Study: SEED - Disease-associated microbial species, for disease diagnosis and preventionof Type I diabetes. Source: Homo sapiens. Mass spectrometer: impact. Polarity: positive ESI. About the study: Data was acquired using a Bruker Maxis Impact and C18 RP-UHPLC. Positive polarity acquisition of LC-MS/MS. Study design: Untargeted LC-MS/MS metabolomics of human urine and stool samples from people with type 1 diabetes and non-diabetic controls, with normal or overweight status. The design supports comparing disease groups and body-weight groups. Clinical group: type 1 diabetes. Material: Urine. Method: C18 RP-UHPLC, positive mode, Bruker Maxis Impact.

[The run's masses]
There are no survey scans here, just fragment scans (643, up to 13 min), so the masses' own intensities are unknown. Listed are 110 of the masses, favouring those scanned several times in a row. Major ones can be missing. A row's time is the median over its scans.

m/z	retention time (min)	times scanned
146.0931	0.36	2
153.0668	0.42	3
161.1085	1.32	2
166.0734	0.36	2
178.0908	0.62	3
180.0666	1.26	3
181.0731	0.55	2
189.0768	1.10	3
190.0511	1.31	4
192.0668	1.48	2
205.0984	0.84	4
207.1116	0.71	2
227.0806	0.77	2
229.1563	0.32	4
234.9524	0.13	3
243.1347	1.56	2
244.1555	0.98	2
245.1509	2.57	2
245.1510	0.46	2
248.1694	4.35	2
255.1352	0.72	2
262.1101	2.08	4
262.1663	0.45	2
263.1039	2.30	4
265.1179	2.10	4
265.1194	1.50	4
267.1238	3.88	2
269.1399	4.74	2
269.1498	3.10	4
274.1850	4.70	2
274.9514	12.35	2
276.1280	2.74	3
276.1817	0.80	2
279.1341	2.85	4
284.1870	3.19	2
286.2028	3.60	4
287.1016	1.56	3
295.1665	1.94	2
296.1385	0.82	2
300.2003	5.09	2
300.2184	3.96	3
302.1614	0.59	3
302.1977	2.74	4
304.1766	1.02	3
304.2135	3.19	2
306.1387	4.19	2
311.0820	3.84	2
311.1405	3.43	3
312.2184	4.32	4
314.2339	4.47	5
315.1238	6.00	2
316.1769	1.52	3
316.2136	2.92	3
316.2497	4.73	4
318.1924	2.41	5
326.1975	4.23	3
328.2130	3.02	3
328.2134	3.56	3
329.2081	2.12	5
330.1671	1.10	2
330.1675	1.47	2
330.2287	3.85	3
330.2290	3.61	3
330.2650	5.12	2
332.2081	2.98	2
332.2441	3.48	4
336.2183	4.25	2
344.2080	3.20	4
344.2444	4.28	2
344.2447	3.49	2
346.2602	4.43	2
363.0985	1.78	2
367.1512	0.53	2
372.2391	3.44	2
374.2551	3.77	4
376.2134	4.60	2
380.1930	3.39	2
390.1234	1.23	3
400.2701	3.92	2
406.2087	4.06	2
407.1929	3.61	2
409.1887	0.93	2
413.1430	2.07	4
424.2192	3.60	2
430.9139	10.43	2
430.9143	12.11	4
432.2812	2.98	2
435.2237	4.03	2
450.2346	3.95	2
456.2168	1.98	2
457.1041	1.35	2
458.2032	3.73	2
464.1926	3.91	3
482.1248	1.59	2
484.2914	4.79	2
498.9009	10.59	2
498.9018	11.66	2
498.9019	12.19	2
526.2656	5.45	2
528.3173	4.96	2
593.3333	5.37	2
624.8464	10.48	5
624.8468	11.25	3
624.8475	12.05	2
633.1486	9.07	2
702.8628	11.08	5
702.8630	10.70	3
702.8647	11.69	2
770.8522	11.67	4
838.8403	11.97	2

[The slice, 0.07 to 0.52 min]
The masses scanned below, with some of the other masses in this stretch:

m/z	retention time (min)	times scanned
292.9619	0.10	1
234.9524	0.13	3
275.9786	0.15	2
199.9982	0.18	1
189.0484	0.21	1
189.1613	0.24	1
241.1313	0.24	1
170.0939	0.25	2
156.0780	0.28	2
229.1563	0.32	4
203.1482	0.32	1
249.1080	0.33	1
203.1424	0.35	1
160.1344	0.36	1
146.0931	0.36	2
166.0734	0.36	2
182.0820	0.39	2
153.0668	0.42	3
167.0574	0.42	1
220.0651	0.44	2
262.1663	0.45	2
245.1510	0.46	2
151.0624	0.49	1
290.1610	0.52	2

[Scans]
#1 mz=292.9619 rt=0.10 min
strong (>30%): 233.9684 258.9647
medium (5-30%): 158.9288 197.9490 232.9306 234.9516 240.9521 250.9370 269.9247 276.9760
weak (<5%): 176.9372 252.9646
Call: Reads as inorganic or metal-containing ion.

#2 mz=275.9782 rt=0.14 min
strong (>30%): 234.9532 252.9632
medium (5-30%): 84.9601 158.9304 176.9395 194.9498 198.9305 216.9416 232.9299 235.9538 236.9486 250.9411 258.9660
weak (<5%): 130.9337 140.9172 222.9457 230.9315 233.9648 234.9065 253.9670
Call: Reads as inorganic or metal-containing ion.

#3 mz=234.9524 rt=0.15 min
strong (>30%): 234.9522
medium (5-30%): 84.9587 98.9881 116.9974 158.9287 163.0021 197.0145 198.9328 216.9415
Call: Reads as inorganic or metal-containing ion.

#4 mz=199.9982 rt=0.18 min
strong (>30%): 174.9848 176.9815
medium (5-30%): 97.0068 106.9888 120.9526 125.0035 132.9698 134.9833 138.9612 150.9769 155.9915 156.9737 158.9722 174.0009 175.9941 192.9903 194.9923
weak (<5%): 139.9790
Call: Reads as inorganic or metal-containing ion.

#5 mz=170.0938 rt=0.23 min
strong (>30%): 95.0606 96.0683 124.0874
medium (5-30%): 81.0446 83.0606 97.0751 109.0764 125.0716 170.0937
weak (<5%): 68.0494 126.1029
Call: Ion formula C7H12N3O2+; adduct and structure open. Likely class: Carboxylic acids and derivatives.
Assigned peaks: m/z 81.0446 C4H5N2+; m/z 83.0606 C4H7N2+; m/z 95.0606 C5H7N2+; m/z 109.0764 C6H9N2+; m/z 124.0874 C6H10N3+; m/z 125.0716 C6H9N2O+; m/z 170.0937 C7H12N3O2+ precursor

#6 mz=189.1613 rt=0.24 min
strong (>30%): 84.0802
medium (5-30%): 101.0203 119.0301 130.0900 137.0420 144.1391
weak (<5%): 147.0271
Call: Ion formula C9H21N2O2+; adduct and structure open. This scan alone may not settle the call.
Assigned peaks: m/z 84.0802 C5H10N+; m/z 144.1391 C8H18NO+

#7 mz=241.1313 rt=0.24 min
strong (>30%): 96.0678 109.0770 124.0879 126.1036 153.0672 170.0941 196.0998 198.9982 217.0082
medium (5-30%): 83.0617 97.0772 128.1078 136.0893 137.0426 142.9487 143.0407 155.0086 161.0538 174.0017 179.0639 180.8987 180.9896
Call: [M+H]+ of C10H16N4O3; best candidate, uncertain: Anserine, Cn1cncc1CC(NC(=O)CCN)C(=O)O.

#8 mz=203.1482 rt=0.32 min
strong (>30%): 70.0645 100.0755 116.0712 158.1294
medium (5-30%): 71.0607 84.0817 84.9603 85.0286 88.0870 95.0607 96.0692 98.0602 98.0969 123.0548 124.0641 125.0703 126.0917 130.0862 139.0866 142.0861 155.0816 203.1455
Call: Low-mass fragments fit 70.0645 C4H8N+. Formula: undetermined. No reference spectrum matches.

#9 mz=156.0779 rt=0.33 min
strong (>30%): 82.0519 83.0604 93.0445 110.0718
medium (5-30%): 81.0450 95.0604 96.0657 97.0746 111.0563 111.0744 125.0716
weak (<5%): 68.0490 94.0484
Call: [M+H]+ of histidine (C6H9N3O2); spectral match. NC(Cc1cnc[nH]1)C(=O)O. Class: Carboxylic acids and derivatives.
Assigned peaks: m/z 81.0450 C4H5N2+ (*Cc1cnc[nH]1); m/z 83.0604 C4H7N2+ (*Cc1cnc[nH]1); m/z 93.0445 C5H5N2+; m/z 95.0604 C5H7N2+; m/z 110.0718 C5H8N3+ histidine immonium; m/z 111.0563 C5H7N2O+

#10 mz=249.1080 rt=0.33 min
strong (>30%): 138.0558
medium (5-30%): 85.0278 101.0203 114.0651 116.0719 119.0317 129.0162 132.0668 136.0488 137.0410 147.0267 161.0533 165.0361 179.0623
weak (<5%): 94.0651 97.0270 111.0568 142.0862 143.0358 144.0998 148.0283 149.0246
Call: Ion formula probably C8H14N6NaO2+. This scan alone may not settle the call.
Assigned peaks: m/z 85.0278 C4H5O2+; m/z 116.0719 C5H10NO2+; m/z 136.0488 C4H7N3NaO+
Chance of each structure for C4H7N3O [2M+Na]+: 3-(N-Nitrosomethylamino)propionitrile, CN(CCC#N)N=O (11%); 2-cyanoethylurea, N#CCCNC(N)=O (3%); something else (86%)

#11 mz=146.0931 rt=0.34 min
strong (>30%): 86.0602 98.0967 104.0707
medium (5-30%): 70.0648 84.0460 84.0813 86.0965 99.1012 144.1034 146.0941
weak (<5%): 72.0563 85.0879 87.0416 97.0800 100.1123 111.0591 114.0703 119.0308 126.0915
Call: Likely formula C5H11N3O2 ([M+H]+, ion C5H12N3O2+). Some main peaks are unassigned, so the spectrum may be mixed.

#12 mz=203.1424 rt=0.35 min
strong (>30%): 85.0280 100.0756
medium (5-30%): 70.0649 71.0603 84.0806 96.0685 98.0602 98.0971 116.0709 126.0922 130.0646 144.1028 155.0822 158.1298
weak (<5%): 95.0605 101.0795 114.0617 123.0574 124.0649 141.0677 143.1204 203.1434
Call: Formula: undetermined. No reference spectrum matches.

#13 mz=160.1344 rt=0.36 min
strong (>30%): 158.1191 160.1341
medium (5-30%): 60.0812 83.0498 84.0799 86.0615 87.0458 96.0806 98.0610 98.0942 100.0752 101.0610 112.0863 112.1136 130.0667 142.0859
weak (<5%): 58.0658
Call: Ion formula probably C8H18NO2+. This scan alone may not settle the call.

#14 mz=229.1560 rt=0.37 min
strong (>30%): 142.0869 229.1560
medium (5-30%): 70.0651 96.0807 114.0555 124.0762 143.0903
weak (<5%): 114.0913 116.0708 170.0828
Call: [M]+ of C11H21N2O3; best candidate, uncertain: Tmap, CC(C(=O)N1CCCC1C(=O)[O-])[N+](C)(C)C.
Assigned peaks: m/z 70.0651 C4H8N+; m/z 96.0807 C6H10N+; m/z 114.0555 C5H8NO2+; m/z 114.0913 C6H12NO+; m/z 124.0762 C7H10NO+; m/z 142.0869 C7H12NO2+; m/z 229.1560 C11H21N2O3+ precursor
Chance of each structure: Tmap, CC(C(=O)N1CCCC1C(=O)[O-])[N+](C)(C)C as [M]+ (68%); C[N+](C)(C)CCC(=O)N1CCCC1C(=O)O as [M]+ (in silico) (3%); something else (29%)

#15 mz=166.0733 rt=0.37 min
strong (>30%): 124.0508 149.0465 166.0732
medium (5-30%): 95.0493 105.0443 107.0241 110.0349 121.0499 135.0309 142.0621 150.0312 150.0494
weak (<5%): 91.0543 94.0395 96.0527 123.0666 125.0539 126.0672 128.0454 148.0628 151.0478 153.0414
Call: Likely formula C6H7N5O ([M+H]+, ion C6H8N5O+). Likely class: Imidazopyrimidines.
Assigned peaks: m/z 94.0395 C4H4N3+; m/z 107.0241 C5H3N2O+; m/z 110.0349 C4H4N3O+; m/z 124.0508 C5H6N3O+; m/z 126.0672 C5H8N3O+; m/z 135.0309 C5H3N4O+; m/z 149.0465 C6H5N4O+; m/z 166.0732 C6H8N5O+ precursor
Chance of each structure for C6H7N5O [M+H]+: 7-MeG, Cn1cnc2nc(N)nc(O)c21 (34%); 1-Methylguanine, Cn1c(N)nc2nc[nH]c2c1=O (5%); something else (61%)

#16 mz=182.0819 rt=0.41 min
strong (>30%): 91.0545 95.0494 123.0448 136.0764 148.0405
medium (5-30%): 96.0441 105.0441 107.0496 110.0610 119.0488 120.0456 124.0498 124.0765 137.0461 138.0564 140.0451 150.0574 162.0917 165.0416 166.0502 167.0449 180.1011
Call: [M+H]+ of C9H11NO3: Tyrosine, NC(Cc1ccc(O)cc1)C(=O)O. Likely class: Carboxylic acids and derivatives.
Assigned peaks: m/z 91.0545 C7H7+ benzyl/tropylium; m/z 95.0494 C6H7O+ (*c1ccc(O)cc1); m/z 96.0441 C5H6NO+; m/z 107.0496 C7H7O+ hydroxybenzyl; m/z 110.0610 C6H8NO+; m/z 119.0488 C8H7O+; m/z 120.0456 C7H6NO+; m/z 123.0448 C7H7O2+; m/z 124.0765 C7H10NO+; m/z 136.0764 C8H10NO+ tyrosine immonium; m/z 138.0564 C7H8NO2+; m/z 148.0405 C8H6NO2+; m/z 166.0502 C8H8NO3+
Chance of each structure for C9H11NO3 [M+H]+: Tyrosine, NC(Cc1ccc(O)cc1)C(=O)O (94%); something else (6%)

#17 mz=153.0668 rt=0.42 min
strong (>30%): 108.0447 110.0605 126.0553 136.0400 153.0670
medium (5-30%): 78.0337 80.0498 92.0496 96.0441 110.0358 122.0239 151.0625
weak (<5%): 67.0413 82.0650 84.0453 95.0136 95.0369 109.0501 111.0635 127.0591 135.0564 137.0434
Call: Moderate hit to N1-Methyl-2-pyridone-5-carboxamide, Cn1cc(C(=N)O)ccc1=O; C7H8N2O2 as [M+H]+. The formula is firmer than the structure.
Assigned peaks: m/z 78.0337 C5H4N+; m/z 80.0498 C5H6N+; m/z 82.0650 C5H8N+; m/z 84.0453 C4H6NO+; m/z 92.0496 C6H6N+; m/z 108.0447 C6H6NO+; m/z 110.0605 C6H8NO+; m/z 122.0239 C6H4NO2+; m/z 135.0564 C7H7N2O+; m/z 136.0400 C7H6NO2+

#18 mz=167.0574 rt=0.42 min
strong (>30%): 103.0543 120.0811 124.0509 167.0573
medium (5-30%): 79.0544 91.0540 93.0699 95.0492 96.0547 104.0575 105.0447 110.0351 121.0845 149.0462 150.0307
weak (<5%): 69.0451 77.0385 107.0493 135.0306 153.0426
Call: Likely formula C6H6N4O2 ([M+H]+, ion C6H7N4O2+). Some main peaks are unassigned, so the spectrum may be mixed.

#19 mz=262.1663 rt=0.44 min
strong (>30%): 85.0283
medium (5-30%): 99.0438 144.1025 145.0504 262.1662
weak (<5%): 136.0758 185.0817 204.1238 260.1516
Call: acylcarnitine; CAR 5:0;O; C12H23NO5; [M+H]+.
Assigned peaks: m/z 85.0283 C4H5O2+; m/z 99.0438 C5H7O2+; m/z 144.1025 C7H14NO2+; m/z 145.0504 C6H9O4+; m/z 262.1662 C12H24NO5+ precursor

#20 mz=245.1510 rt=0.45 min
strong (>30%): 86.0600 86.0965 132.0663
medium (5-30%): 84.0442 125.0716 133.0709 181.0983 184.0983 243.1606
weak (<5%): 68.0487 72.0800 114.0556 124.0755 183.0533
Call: Likely formula C11H20N2O4 ([M+H]+, ion C11H21N2O4+). Likely class: Carboxylic acids and derivatives.
Assigned peaks: m/z 84.0442 C4H6NO+; m/z 86.0600 C4H8NO+; m/z 86.0965 C5H12N+; m/z 125.0716 C6H9N2O+; m/z 132.0663 C5H10NO3+; m/z 181.0983 C9H13N2O2+; m/z 184.0983 C9H14NO3+
Chance of each structure for C11H20N2O4 [M+H]+: isoleucyl-hydroxyproline, CCC(C)C(N)C(=O)N1CC(O)CC1C(=O)O (15%); CC(C)CC(N)C(=O)N1CC(O)CC1C(=O)O (11%); something else (74%)

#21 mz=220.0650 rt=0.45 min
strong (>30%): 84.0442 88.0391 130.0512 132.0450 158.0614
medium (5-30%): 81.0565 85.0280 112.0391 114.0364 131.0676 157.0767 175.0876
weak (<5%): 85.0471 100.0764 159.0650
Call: Likely formula C8H13NO4S ([M+H]+, ion C8H14NO4S+). Likely class: Carboxylic acids and derivatives.
Assigned peaks: m/z 84.0442 C4H6NO+; m/z 85.0280 C4H5O2+; m/z 88.0391 C3H6NO2+; m/z 112.0391 C5H6NO2+; m/z 114.0364 C5H8NS+; m/z 130.0512 C5H8NO3+; m/z 132.0450 C8H6NO+

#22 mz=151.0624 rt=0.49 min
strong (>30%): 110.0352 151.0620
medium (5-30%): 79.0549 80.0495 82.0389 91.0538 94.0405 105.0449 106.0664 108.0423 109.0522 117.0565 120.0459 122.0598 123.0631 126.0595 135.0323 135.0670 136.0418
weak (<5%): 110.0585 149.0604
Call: Ion formula C6H7N4O+; adduct and structure open.
Assigned peaks: m/z 80.0495 C5H6N+; m/z 94.0405 C4H4N3+; m/z 108.0423 C4H4N4+•; m/z 109.0522 C4H5N4+; m/z 110.0352 C4H4N3O+

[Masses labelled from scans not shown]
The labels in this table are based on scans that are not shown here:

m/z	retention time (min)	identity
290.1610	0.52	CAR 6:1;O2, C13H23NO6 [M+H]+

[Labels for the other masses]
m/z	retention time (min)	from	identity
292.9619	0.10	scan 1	probably an inorganic or metal-containing ion
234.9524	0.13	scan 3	probably an inorganic or metal-containing ion
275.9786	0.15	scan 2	probably an inorganic or metal-containing ion
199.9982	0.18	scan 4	probably an inorganic or metal-containing ion
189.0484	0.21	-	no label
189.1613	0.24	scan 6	probably C9H21N2O2+
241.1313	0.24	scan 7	tentatively Anserine, C10H16N4O3 [M+H]+
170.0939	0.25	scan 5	C7H12N3O2+
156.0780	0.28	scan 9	putatively histidine, C6H9N3O2 [M+H]+
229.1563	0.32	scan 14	tentatively Tmap, C11H21N2O3 [M]+
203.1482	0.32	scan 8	no label
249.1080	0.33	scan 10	tentatively C8H14N6NaO2+
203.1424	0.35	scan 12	no label
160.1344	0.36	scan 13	tentatively C8H18NO2+
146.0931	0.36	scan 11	probably C5H11N3O2 [M+H]+ (the spectrum may be mixed)
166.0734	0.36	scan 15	probably C6H7N5O [M+H]+
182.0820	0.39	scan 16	Tyrosine, C9H11NO3 [M+H]+
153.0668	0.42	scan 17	tentatively N1-Methyl-2-pyridone-5-carboxamide or an isomer, C7H8N2O2 [M+H]+
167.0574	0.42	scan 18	probably C6H6N4O2 [M+H]+ (the spectrum may be mixed)
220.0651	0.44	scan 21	probably C8H13NO4S [M+H]+
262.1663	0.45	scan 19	CAR 5:0;O, C12H23NO5 [M+H]+
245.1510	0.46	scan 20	probably C11H20N2O4 [M+H]+
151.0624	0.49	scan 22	C6H7N4O+